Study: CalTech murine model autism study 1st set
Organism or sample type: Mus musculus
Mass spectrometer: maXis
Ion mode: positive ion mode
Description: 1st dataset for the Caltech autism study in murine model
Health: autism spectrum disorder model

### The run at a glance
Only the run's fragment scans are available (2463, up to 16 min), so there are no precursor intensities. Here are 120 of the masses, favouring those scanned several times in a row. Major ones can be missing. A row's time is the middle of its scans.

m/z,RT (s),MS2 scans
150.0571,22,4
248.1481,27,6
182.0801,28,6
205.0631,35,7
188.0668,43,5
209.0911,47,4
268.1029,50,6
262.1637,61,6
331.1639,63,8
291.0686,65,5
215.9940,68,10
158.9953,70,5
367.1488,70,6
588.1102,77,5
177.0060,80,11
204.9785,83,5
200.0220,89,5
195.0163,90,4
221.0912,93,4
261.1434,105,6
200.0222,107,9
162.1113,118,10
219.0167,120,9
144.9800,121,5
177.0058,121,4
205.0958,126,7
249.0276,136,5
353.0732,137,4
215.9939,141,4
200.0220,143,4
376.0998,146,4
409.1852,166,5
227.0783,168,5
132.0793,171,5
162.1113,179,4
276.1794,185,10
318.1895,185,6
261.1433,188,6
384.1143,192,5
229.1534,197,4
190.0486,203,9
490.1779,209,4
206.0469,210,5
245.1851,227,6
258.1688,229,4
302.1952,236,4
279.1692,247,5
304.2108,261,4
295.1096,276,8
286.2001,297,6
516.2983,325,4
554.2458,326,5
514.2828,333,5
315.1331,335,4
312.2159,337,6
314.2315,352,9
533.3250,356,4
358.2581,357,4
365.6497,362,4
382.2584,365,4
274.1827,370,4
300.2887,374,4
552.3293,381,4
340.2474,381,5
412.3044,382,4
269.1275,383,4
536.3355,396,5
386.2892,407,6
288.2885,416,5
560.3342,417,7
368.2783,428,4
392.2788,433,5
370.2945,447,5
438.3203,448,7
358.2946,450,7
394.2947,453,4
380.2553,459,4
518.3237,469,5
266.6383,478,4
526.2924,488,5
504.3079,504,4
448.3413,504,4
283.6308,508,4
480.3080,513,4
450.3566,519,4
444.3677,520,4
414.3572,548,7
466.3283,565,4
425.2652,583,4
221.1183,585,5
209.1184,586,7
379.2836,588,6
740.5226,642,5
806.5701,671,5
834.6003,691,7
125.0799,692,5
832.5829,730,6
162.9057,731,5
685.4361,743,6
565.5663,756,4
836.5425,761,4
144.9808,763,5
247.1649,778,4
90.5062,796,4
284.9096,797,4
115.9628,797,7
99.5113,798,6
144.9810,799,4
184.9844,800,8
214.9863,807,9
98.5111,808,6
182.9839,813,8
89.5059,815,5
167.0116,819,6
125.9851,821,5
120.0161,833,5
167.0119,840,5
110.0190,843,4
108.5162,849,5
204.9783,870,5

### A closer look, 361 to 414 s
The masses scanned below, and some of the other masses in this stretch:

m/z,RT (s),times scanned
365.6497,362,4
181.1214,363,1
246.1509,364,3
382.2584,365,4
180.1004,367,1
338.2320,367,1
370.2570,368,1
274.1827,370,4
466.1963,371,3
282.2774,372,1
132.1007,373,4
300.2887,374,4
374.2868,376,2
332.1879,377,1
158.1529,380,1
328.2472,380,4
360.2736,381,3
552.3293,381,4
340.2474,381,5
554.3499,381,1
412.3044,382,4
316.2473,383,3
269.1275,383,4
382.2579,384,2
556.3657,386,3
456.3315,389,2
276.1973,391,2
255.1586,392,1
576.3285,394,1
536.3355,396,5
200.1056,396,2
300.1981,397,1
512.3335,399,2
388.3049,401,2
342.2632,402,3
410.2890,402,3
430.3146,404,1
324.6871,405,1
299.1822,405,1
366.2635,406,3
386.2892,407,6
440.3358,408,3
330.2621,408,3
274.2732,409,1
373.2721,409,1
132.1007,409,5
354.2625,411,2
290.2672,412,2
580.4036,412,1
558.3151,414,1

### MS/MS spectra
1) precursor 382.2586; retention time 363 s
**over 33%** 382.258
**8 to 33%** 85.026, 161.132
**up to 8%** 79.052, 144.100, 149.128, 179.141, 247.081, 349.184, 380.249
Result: Level 3: CAR 14:3;O | C21H35NO5 | [M+H]+. Only the carbons, unsaturation and extra oxygens of the chain are known.
Peak assignments: 85.026 C4H5O2+; 144.100 C7H14NO2+; 161.132 C12H17+; 179.141 C12H19O+; 382.258 C21H36NO5+ (precursor)

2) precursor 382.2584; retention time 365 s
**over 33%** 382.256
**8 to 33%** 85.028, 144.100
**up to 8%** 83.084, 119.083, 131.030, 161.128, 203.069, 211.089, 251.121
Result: Level 3: CAR 14:3;O | C21H35NO5 | [M+H]+. The places of the oxygens and of any double bond are not determined.
Peak assignments: 83.084 C6H11+; 85.028 C4H5O2+; 144.100 C7H14NO2+; 203.069 C12H11O3+; 382.256 C21H36NO5+ (precursor)

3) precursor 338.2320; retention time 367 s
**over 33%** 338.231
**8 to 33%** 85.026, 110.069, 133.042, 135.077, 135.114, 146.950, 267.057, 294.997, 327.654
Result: Tentative composition C19H32NO4+.

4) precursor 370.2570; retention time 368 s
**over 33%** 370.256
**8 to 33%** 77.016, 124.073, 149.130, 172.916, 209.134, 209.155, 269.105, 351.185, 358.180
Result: Tentative composition C20H36NO5+. This scan alone may not settle the call.

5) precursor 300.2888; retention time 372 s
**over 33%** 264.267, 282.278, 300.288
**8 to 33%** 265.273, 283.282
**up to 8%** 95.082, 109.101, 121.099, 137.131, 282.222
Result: Likely formula C18H37NO2 ([M+H]+, ion C18H38NO2+).
Peak assignments: 109.101 C8H13+; 264.267 C18H34N+ (2 H2O lost); 282.278 C18H36NO+ (H2O lost); 300.288 C18H38NO2+ (precursor)

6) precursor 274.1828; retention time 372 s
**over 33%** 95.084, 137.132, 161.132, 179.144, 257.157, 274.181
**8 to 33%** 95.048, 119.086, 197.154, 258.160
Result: Tentative composition C14H28NO2S+.
Peak assignments: 95.048 C6H7O+; 95.084 C7H11+ (C7H17NO2S lost); 119.086 C9H11+; 137.132 C10H17+ (C4H11NO2S lost); 161.132 C12H17+; 257.157 C14H25O2S+ (NH3 lost); 274.181 C14H28NO2S+ (precursor)

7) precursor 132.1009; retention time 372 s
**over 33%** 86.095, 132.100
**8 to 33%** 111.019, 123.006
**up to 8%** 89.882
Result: Likely formula C6H13NO2 ([M+H]+, ion C6H14NO2+). Class: Carboxylic acids and derivatives.
Peak assignments: 86.095 C5H12N+ (CH2O2 lost); 132.100 C6H14NO2+ (precursor)

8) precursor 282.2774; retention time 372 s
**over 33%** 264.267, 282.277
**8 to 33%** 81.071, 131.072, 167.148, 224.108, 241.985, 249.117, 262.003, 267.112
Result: Tentative composition C18H36NO+.

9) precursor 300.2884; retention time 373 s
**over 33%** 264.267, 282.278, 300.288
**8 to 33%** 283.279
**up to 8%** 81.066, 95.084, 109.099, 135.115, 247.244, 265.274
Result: Likely formula C18H37NO2 ([M+H]+, ion C18H38NO2+).
Peak assignments: 95.084 C7H11+; 109.099 C8H13+; 264.267 C18H34N+ (2 H2O lost); 282.278 C18H36NO+ (H2O lost); 300.288 C18H38NO2+ (precursor)

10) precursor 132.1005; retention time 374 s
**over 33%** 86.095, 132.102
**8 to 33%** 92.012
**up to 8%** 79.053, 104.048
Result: Likely formula C6H13NO2 ([M+H]+, ion C6H14NO2+). Class: Carboxylic acids and derivatives.
Peak assignments: 79.053 C6H7+ (2 H2O + NH3 lost); 86.095 C5H12N+ (CH2O2 lost); 132.102 C6H14NO2+ (precursor)

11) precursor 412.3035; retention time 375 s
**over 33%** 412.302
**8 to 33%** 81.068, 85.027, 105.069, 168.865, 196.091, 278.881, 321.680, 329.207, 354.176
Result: Tentative composition C23H42NO5+. Much of the strong signal is not assigned to this ion.

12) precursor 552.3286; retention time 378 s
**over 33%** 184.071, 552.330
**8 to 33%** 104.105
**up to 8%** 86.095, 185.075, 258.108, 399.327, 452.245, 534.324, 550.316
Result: The ion is C26H51NO9P+. Class: Glycerophospholipids.
Peak assignments: 86.095 C5H12N+; 104.105 C5H14NO+; 184.071 C5H15NO4P+; 552.330 C26H51NO9P+ (precursor)

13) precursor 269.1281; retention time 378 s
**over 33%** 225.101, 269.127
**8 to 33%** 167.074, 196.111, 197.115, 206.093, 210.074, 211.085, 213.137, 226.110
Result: Tentative composition C16H17N2O2+.

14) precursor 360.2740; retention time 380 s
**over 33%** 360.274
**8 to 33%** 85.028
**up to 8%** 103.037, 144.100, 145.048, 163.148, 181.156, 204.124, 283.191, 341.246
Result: [M+H]+ of CAR 12:0;O, C19H37NO5 (rule-based lipid annotation). Only the carbons, unsaturation and extra oxygens of the chain are known.
Peak assignments: 85.028 C4H5O2+; 103.037 C4H7O3+; 144.100 C7H14NO2+; 145.048 C6H9O4+; 181.156 C12H21O+ (C7H17NO4 lost); 283.191 C16H27O4+; 360.274 C19H38NO5+ (precursor)

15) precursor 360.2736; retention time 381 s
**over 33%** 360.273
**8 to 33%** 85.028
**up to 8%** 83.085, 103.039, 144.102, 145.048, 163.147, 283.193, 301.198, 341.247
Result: Fragments are those of a acylcarnitine. Mass fits CAR 12:0;O, C19H37NO5, as [M+H]+.
Peak assignments: 83.085 C6H11+; 85.028 C4H5O2+; 103.039 C4H7O3+; 144.102 C7H14NO2+; 145.048 C6H9O4+; 163.147 C12H19+; 301.198 C16H29O5+ (C3H9N lost); 360.273 C19H38NO5+ (precursor)

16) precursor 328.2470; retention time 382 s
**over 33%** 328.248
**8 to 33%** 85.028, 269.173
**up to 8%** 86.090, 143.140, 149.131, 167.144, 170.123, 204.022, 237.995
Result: The ion is C18H34NO4+. Class: Fatty Acyls.
Peak assignments: 85.028 C4H5O2+; 149.131 C11H17+ (C7H17NO4 lost); 269.173 C15H25O4+ (C3H9N lost); 328.248 C18H34NO4+ (precursor)

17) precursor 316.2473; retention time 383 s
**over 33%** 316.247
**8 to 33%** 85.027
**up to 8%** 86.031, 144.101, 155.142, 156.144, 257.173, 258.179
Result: CAR 10:0, C17H33NO4, [M+H]+; acylcarnitine by its class-specific fragments. The spectrum gives chain length, not branching or attachment site.
Peak assignments: 85.027 C4H5O2+; 144.101 C7H14NO2+ (C10H20O2 lost); 155.142 C10H19O+ (C7H15NO3 lost); 257.173 C14H25O4+ (C3H9N lost); 316.247 C17H34NO4+ (precursor)

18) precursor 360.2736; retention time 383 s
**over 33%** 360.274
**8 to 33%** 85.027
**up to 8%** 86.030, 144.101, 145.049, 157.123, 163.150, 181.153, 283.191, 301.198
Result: Level 3: CAR 12:0;O | C19H37NO5 | [M+H]+. The places of the oxygens and of any double bond are not determined.
Peak assignments: 85.027 C4H5O2+; 144.101 C7H14NO2+; 145.049 C6H9O4+; 301.198 C16H29O5+ (C3H9N lost); 360.274 C19H38NO5+ (precursor)

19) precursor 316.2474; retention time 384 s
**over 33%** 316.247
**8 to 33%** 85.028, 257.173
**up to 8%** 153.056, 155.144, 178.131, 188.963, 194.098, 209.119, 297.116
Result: The ion is C17H34NO4+.
Peak assignments: 85.028 C4H5O2+; 257.173 C14H25O4+ (C3H9N lost); 316.247 C17H34NO4+ (precursor)

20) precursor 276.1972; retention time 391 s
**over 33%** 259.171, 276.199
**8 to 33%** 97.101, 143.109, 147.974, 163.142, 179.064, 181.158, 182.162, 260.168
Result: Mass differences fit NH3 to 259.171. By mass alone: 97.101 C7H13+. Tentative formulas, best first: C14H30NO2S+, score 0.42.

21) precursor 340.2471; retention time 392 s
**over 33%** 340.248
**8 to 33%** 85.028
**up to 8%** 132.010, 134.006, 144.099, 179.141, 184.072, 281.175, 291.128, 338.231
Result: Fragments are those of a acylcarnitine. Mass fits CAR 12:2, C19H33NO4, as [M+H]+.
Peak assignments: 85.028 C4H5O2+; 179.141 C12H19O+ (C7H15NO3 lost); 281.175 C16H25O4+ (C3H9N lost); 340.248 C19H34NO4+ (precursor)

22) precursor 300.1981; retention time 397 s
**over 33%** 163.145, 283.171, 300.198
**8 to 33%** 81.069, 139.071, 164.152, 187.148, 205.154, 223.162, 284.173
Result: Mass differences fit NH3 to 283.171. By mass alone: 81.069 C6H9+.

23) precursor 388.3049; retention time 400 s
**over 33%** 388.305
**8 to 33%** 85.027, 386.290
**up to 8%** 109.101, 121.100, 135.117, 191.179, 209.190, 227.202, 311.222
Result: acylcarnitine; CAR 14:0;O; C21H41NO5; [M+H]+. The places of the oxygens and of any double bond are not determined.
Peak assignments: 85.027 C4H5O2+; 109.101 C8H13+; 121.100 C9H13+; 191.179 C14H23+; 209.190 C14H25O+ (C7H17NO4 lost); 388.305 C21H42NO5+ (precursor)

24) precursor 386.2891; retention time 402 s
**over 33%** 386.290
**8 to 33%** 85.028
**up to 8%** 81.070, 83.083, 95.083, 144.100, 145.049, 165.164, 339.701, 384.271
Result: CAR 14:1;O, C21H39NO5, [M+H]+; acylcarnitine by its class-specific fragments. The places of the oxygens and of any double bond are not determined.
Peak assignments: 81.070 C6H9+; 85.028 C4H5O2+; 144.100 C7H14NO2+; 145.049 C6H9O4+; 386.290 C21H40NO5+ (precursor)

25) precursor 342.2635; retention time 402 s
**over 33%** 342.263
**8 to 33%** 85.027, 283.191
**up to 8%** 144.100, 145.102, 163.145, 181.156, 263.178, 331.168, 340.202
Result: Level 3: CAR 12:1 | C19H35NO4 | [M+H]+.
Peak assignments: 85.027 C4H5O2+; 144.100 C7H14NO2+ (C12H22O2 lost); 163.145 C12H19+ (C7H17NO4 lost); 181.156 C12H21O+ (C7H15NO3 lost); 283.191 C16H27O4+ (C3H9N lost); 342.263 C19H36NO4+ (precursor)

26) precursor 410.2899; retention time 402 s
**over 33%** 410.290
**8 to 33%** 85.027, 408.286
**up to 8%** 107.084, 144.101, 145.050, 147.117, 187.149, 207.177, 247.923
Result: Appears at about the same time as scan 23, and the two masses fit one molecule, C21H41NO5, as [M+H]+ there and [M+Na]+ here. Without that clue: Lipid: CAR 16:3;O (C23H39NO5, [M+H]+). The places of the oxygens and of any double bond are not determined.
Peak assignments: 85.027 C4H5O2+; 107.084 C8H11+; 144.101 C7H14NO2+; 410.290 C23H40NO5+ (precursor)

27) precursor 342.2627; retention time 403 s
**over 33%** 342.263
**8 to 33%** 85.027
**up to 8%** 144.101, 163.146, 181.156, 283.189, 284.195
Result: Fragments are those of a acylcarnitine. Mass fits CAR 12:1, C19H35NO4, as [M+H]+. The chain is known only by its carbons and double bonds.
Peak assignments: 85.027 C4H5O2+; 144.101 C7H14NO2+ (C12H22O2 lost); 163.146 C12H19+ (C7H17NO4 lost); 181.156 C12H21O+ (C7H15NO3 lost); 283.189 C16H27O4+ (C3H9N lost); 342.263 C19H36NO4+ (precursor)

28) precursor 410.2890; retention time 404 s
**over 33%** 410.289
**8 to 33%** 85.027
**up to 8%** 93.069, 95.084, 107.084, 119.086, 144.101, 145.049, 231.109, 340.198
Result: Elutes with scan 23, and together they fit one molecule, C21H41NO5, as [M+H]+ there and [M+Na]+ here. From this scan alone: Level 3: CAR 16:3;O | C23H39NO5 | [M+H]+.
Peak assignments: 85.027 C4H5O2+; 93.069 C7H9+; 95.084 C7H11+; 107.084 C8H11+; 144.101 C7H14NO2+; 145.049 C6H9O4+; 410.289 C23H40NO5+ (precursor)

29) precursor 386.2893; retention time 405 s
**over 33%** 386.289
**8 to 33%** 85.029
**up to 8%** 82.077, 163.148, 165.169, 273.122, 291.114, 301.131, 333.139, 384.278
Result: acylcarnitine; CAR 14:1;O; C21H39NO5; [M+H]+.
Peak assignments: 85.029 C4H5O2+; 163.148 C12H19+; 386.289 C21H40NO5+ (precursor)

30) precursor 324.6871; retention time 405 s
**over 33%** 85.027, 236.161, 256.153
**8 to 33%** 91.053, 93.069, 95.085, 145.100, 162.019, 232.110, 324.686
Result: By mass alone: 95.085 C7H11+.

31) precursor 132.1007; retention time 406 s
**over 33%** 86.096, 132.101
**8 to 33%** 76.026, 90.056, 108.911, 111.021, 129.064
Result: Likely formula C6H13NO2 ([M+H]+, ion C6H14NO2+). Class: Carboxylic acids and derivatives.
Ranked candidates for C6H13NO2 [M+H]+: Isoleucine, CCC(C)C(N)C(=O)O: 24%; Leucine, CC(C)CC(N)C(=O)O: 5%; 2-(propylamino)propanoic acid, CCCNC(C)C(=O)O: 4%; not listed: 67%
Peak assignments: 86.096 C5H12N+ (CH2O2 lost); 132.101 C6H14NO2+ (precursor)

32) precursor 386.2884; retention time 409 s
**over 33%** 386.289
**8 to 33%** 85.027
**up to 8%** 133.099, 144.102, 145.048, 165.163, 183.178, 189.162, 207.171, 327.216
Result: Level 3: CAR 14:1;O | C21H39NO5 | [M+H]+.
Peak assignments: 85.027 C4H5O2+; 133.099 C10H13+; 144.102 C7H14NO2+; 145.048 C6H9O4+; 165.163 C12H21+; 189.162 C14H21+; 327.216 C18H31O5+ (C3H9N lost); 386.289 C21H40NO5+ (precursor)

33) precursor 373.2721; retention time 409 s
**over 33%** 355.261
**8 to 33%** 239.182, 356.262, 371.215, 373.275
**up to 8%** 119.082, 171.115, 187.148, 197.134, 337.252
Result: Likely formula C24H36O3 ([M+H]+, ion C24H37O3+). Class: Steroids and steroid derivatives.
Peak assignments: 171.115 C13H15+; 187.148 C14H19+ (C10H18O3 lost); 337.252 C24H33O+ (2 H2O lost); 355.261 C24H35O2+ (H2O lost); 373.275 C24H37O3+ (precursor)

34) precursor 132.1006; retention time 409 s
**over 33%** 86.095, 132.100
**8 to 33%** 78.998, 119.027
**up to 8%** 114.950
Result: Likely formula C6H13NO2 ([M+H]+, ion C6H14NO2+). Class: Carboxylic acids and derivatives.
Peak assignments: 86.095 C5H12N+ (CH2O2 lost); 132.100 C6H14NO2+ (precursor)

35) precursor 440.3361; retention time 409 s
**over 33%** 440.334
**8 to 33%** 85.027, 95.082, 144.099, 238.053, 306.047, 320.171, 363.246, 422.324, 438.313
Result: Lipid: CAR 18:2;O (C25H45NO5, [M+H]+).
Peak assignments: 85.027 C4H5O2+; 144.099 C7H14NO2+; 422.324 C25H44NO4+ (H2O lost); 440.334 C25H46NO5+ (precursor)

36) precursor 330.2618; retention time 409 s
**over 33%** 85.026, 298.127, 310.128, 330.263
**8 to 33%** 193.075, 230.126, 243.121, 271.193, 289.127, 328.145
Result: Tentative composition C18H36NO4+. Much of the strong signal is not assigned to this ion.

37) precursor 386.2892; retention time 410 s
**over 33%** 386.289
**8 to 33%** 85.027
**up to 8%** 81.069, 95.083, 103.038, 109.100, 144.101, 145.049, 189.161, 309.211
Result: acylcarnitine; CAR 14:1;O; C21H39NO5; [M+H]+. Only the carbons, unsaturation and extra oxygens of the chain are known.
Peak assignments: 81.069 C6H9+; 85.027 C4H5O2+; 103.038 C4H7O3+; 109.100 C8H13+; 144.101 C7H14NO2+; 145.049 C6H9O4+; 189.161 C14H21+; 386.289 C21H40NO5+ (precursor)

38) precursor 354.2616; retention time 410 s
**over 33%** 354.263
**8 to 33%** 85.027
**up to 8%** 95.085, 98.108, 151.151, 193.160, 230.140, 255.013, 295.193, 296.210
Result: Tentative composition C20H36NO4+.

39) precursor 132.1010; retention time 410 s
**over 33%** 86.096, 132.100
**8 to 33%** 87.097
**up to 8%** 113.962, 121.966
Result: [M+H]+ of C6H13NO2; probably Leucine, CC(C)CC(N)C(=O)O or a near isomer. Class: Carboxylic acids and derivatives.
Peak assignments: 86.096 C5H12N+ (CH2O2 lost); 132.100 C6H14NO2+ (precursor)

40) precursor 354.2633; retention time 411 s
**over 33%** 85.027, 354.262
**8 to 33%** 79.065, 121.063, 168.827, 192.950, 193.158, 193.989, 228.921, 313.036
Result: Tentative composition C20H36NO4+.

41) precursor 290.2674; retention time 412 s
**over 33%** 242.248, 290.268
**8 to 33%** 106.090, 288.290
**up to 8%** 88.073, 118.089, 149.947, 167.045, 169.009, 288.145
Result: Tentative composition C16H36NO3+.

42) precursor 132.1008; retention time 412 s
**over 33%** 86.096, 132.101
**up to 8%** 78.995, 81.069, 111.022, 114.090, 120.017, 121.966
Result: [M+H]+ of C6H13NO2; a weak lead is Leucine, CC(C)CC(N)C(=O)O or something close to it. Class: Carboxylic acids and derivatives.
Peak assignments: 86.096 C5H12N+ (CH2O2 lost); 114.090 C6H12NO+ (H2O lost); 132.101 C6H14NO2+ (precursor)

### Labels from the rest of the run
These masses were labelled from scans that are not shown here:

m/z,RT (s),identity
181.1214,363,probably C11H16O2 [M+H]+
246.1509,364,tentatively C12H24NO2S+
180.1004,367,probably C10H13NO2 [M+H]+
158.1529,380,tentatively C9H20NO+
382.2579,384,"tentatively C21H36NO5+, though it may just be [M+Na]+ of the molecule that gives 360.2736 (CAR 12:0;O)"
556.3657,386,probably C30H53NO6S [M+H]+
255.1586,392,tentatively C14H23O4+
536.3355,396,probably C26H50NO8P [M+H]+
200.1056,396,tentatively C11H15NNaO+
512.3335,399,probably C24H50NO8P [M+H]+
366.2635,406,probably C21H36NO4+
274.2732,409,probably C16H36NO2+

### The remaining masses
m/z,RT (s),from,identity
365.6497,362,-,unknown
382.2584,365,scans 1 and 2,"CAR 14:3;O, C21H35NO5 [M+H]+"
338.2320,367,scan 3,tentatively C19H32NO4+
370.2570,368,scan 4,tentatively C20H36NO5+
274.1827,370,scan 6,tentatively C14H28NO2S+
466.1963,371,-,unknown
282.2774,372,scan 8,tentatively C18H36NO+
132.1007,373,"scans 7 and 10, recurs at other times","probably C6H13NO2 [M+H]+ (perhaps background, or a peak's tail)"
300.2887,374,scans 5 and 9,probably C18H37NO2 [M+H]+
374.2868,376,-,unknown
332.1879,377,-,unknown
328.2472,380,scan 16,C18H34NO4+
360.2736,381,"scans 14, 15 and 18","CAR 12:0;O, C19H37NO5 [M+H]+"
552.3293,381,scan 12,C26H51NO9P+
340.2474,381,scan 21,"CAR 12:2, C19H33NO4 [M+H]+"
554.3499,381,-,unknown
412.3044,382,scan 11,tentatively C23H42NO5+ (the spectrum may be mixed)
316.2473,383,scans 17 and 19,"CAR 10:0, C17H33NO4 [M+H]+"
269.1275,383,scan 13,tentatively C16H17N2O2+
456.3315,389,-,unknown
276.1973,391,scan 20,unknown
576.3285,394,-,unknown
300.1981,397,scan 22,unknown
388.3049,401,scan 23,"CAR 14:0;O, C21H41NO5 [M+H]+"
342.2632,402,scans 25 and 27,"CAR 12:1, C19H35NO4 [M+H]+"
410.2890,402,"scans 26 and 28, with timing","CAR 16:3;O, C23H39NO5 [M+H]+, though it may just be [M+Na]+ of the molecule that gives 388.3049 (CAR 14:0;O)"
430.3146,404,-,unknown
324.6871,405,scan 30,unknown
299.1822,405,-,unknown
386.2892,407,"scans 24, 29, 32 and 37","CAR 14:1;O, C21H39NO5 [M+H]+"
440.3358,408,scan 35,"CAR 18:2;O, C25H45NO5 [M+H]+"
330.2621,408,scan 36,tentatively C18H36NO4+ (the spectrum may be mixed)
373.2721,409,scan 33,probably C24H36O3 [M+H]+
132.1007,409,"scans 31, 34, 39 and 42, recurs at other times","likely Leucine or an isomer, C6H13NO2 [M+H]+ (perhaps background, or a peak's tail)"
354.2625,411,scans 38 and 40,tentatively C20H36NO4+
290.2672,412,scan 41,tentatively C16H36NO3+
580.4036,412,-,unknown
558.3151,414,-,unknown